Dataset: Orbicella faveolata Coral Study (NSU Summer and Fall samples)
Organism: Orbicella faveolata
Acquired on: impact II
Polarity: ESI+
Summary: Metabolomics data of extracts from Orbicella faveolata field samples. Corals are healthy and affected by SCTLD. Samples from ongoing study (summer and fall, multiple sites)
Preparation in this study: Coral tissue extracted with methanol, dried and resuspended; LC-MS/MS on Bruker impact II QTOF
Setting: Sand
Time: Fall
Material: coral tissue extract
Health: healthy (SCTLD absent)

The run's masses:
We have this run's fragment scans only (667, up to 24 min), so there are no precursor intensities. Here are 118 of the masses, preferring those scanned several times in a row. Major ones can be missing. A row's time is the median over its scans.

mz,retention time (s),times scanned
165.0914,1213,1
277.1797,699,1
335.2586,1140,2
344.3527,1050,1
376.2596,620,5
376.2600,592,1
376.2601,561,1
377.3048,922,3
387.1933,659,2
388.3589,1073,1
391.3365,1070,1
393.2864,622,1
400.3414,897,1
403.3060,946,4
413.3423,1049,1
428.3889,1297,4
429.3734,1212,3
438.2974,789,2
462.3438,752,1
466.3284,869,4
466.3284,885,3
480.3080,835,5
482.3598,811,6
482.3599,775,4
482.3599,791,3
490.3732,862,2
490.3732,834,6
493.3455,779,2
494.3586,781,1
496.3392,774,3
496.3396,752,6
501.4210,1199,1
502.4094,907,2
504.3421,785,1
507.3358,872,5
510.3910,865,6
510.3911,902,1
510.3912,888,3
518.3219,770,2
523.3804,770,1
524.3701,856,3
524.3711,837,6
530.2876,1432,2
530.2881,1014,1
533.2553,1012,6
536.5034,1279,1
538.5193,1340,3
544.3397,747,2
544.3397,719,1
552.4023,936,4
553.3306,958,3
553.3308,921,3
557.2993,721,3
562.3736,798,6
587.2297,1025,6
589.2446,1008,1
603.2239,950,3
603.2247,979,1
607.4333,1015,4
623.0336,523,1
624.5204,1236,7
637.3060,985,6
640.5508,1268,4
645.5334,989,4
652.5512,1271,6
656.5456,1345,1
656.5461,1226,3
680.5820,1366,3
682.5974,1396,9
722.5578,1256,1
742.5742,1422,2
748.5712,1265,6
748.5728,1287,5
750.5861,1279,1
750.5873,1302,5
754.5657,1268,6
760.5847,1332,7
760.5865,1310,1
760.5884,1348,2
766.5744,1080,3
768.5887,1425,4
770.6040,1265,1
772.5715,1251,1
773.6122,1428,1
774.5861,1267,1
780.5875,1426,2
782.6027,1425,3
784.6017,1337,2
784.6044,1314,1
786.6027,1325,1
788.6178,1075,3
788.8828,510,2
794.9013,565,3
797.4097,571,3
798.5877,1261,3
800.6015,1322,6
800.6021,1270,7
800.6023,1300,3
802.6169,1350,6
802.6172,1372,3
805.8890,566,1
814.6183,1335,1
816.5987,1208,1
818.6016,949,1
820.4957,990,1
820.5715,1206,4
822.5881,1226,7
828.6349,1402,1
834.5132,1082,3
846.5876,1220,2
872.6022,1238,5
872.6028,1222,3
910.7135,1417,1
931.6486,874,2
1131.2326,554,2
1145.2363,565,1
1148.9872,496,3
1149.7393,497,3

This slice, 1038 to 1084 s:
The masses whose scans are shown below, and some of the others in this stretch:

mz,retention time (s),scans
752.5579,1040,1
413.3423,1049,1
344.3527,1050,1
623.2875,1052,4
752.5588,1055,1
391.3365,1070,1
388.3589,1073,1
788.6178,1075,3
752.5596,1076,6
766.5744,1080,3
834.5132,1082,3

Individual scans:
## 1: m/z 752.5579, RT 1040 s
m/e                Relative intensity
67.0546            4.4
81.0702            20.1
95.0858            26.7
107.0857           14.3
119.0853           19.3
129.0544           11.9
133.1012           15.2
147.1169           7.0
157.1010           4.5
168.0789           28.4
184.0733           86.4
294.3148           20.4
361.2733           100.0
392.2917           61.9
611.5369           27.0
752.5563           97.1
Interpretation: Ion formula C43H79NO7P+; adduct and structure open. Likely class: Glycerophospholipids.
Annotated peaks: m/z 67.0546 C5H7+; m/z 81.0702 C6H9+; m/z 95.0858 C7H11+; m/z 107.0857 C8H11+; m/z 119.0853 C9H11+; m/z 129.0544 C6H9O3+; m/z 133.1012 C10H13+; m/z 147.1169 C11H15+; m/z 157.1010 C12H13+; m/z 168.0789 C5H15NO3P+; m/z 294.3148 C20H40N+; m/z 361.2733 C23H37O3+; m/z 392.2917 C20H43NO4P+; m/z 752.5563 precursor

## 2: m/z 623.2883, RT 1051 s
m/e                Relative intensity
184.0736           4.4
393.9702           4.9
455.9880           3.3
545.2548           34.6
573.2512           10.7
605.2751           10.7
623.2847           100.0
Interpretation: Formula C33H39FN4O7 ([M+H]+), rings plus double bonds: 16. No structure assigned.
Annotated peaks: m/z 573.2512 C32H34FN4O5+; m/z 605.2751 C33H38FN4O6+ (H2O lost); m/z 623.2847 precursor

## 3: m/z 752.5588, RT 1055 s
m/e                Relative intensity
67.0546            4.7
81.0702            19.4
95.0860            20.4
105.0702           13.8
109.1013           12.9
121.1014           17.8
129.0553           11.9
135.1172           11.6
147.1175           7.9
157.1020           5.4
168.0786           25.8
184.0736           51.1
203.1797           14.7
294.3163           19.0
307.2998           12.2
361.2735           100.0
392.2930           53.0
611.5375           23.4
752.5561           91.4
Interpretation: Ion formula C43H79NO7P+; adduct and structure open.
Annotated peaks: m/z 67.0546 C5H7+; m/z 81.0702 C6H9+; m/z 95.0860 C7H11+; m/z 105.0702 C8H9+; m/z 109.1013 C8H13+; m/z 121.1014 C9H13+; m/z 129.0553 C6H9O3+; m/z 135.1172 C10H15+; m/z 147.1175 C11H15+; m/z 157.1020 C12H13+; m/z 168.0786 C5H15NO3P+; m/z 203.1797 C15H23+; m/z 294.3163 C20H40N+; m/z 307.2998 C21H39O+; m/z 361.2735 C23H37O3+; m/z 392.2930 C20H43NO4P+; m/z 611.5375 C41H71O3+; m/z 752.5561 precursor

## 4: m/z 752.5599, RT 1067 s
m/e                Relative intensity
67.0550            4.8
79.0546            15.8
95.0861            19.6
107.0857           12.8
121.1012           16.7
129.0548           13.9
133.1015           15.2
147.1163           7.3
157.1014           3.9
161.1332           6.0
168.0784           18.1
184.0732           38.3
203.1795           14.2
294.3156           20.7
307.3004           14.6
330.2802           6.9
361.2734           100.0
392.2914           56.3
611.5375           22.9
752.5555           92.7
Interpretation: Ion formula C43H79NO7P+; adduct and structure open. Likely class: Glycerophospholipids.
Annotated peaks: m/z 67.0550 C5H7+; m/z 79.0546 C6H7+; m/z 95.0861 C7H11+; m/z 107.0857 C8H11+; m/z 121.1012 C9H13+; m/z 129.0548 C6H9O3+; m/z 133.1015 C10H13+; m/z 147.1163 C11H15+; m/z 161.1332 C12H17+; m/z 168.0784 C5H15NO3P+; m/z 203.1795 C15H23+; m/z 294.3156 C20H40N+; m/z 307.3004 C21H39O+; m/z 330.2802 C22H36NO+; m/z 361.2734 C23H37O3+; m/z 392.2914 C20H43NO4P+; m/z 611.5375 C41H71O3+; m/z 752.5555 precursor

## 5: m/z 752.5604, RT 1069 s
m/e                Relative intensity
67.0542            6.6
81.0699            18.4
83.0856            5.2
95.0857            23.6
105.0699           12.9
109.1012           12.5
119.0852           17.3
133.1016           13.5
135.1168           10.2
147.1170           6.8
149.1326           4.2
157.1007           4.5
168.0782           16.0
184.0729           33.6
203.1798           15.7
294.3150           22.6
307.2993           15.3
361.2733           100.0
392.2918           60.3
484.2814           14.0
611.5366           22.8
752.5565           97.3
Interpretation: Ion formula C43H79NO7P+; adduct and structure open. Likely class: Glycerophospholipids.
Annotated peaks: m/z 67.0542 C5H7+; m/z 81.0699 C6H9+; m/z 83.0856 C6H11+; m/z 95.0857 C7H11+; m/z 105.0699 C8H9+; m/z 109.1012 C8H13+; m/z 119.0852 C9H11+; m/z 133.1016 C10H13+; m/z 135.1168 C10H15+; m/z 147.1170 C11H15+; m/z 149.1326 C11H17+; m/z 157.1007 C12H13+; m/z 168.0782 C5H15NO3P+; m/z 203.1798 C15H23+; m/z 294.3150 C20H40N+; m/z 307.2993 C21H39O+; m/z 361.2733 C23H37O3+; m/z 392.2918 C20H43NO4P+; m/z 484.2814 C25H43NO6P+; m/z 752.5565 precursor

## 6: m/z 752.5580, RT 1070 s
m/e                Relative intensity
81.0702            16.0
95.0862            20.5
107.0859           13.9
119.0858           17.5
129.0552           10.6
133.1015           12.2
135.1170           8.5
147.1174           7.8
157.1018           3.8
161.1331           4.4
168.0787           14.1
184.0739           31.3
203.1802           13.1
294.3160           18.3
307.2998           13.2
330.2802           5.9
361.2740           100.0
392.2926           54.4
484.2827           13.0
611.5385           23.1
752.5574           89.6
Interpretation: Ion formula C43H79NO7P+; adduct and structure open. Likely class: Glycerophospholipids.
Annotated peaks: m/z 81.0702 C6H9+; m/z 95.0862 C7H11+; m/z 107.0859 C8H11+; m/z 119.0858 C9H11+; m/z 129.0552 C6H9O3+; m/z 133.1015 C10H13+; m/z 135.1170 C10H15+; m/z 147.1174 C11H15+; m/z 161.1331 C12H17+; m/z 168.0787 C5H15NO3P+; m/z 203.1802 C15H23+; m/z 294.3160 C20H40N+; m/z 307.2998 C21H39O+; m/z 330.2802 C22H36NO+; m/z 361.2740 C23H37O3+; m/z 392.2926 C20H43NO4P+; m/z 484.2827 C25H43NO6P+; m/z 611.5385 C41H71O3+; m/z 752.5574 precursor

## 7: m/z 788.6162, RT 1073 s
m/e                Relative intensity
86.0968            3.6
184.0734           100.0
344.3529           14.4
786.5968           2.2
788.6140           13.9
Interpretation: Ion C44H87NO8P+, likely [M+H]+ of C44H86NO8P; structure open. Likely class: Glycerophospholipids.
Annotated peaks: m/z 344.3529 C21H46NO2+; m/z 788.6140 precursor

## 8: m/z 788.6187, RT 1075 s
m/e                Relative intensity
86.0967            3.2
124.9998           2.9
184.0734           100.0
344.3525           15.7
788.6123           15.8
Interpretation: Ion C44H87NO8P+, likely [M+H]+ of C44H86NO8P; structure open. Likely class: Glycerophospholipids.
Annotated peaks: m/z 344.3525 C21H46NO2+; m/z 788.6123 precursor

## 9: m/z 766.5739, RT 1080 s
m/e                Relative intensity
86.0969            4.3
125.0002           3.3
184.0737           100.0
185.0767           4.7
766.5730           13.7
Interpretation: Level 3: PC O-36:5 | C44H80NO7P | [M+H]+.
Annotated peaks: m/z 86.0969 C5H12N+; m/z 766.5730 precursor

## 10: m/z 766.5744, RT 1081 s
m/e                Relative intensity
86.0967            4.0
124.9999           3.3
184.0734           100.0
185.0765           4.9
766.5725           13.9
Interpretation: Lipid: PC O-36:5 (C44H80NO7P, [M+H]+).

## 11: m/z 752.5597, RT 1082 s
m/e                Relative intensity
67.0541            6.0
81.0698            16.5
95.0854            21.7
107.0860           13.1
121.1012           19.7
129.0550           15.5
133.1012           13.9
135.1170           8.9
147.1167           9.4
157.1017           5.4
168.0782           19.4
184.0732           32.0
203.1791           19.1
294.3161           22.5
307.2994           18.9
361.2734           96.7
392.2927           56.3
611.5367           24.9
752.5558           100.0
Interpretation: Ion formula C43H79NO7P+; adduct and structure open. Likely class: Glycerophospholipids.
Annotated peaks: m/z 67.0541 C5H7+; m/z 81.0698 C6H9+; m/z 95.0854 C7H11+; m/z 107.0860 C8H11+; m/z 121.1012 C9H13+; m/z 129.0550 C6H9O3+; m/z 133.1012 C10H13+; m/z 135.1170 C10H15+; m/z 147.1167 C11H15+; m/z 157.1017 C12H13+; m/z 168.0782 C5H15NO3P+; m/z 203.1791 C15H23+; m/z 294.3161 C20H40N+; m/z 307.2994 C21H39O+; m/z 361.2734 C23H37O3+; m/z 392.2927 C20H43NO4P+; m/z 752.5558 precursor

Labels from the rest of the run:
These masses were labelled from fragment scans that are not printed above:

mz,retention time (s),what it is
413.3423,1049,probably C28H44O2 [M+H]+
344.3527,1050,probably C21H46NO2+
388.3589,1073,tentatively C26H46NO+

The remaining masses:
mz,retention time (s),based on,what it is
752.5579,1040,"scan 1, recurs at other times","C43H79NO7P+ (perhaps background, or a peak's tail)"
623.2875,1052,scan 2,probably C33H39FN4O7 [M+H]+
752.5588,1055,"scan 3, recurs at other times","C43H79NO7P+ (perhaps background, or a peak's tail)"
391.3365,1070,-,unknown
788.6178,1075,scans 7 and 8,probably C44H86NO8P [M+H]+
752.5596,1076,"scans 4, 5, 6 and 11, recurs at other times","C43H79NO7P+ (perhaps background, or a peak's tail)"
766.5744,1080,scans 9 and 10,"PC O-36:5, C44H80NO7P [M+H]+"
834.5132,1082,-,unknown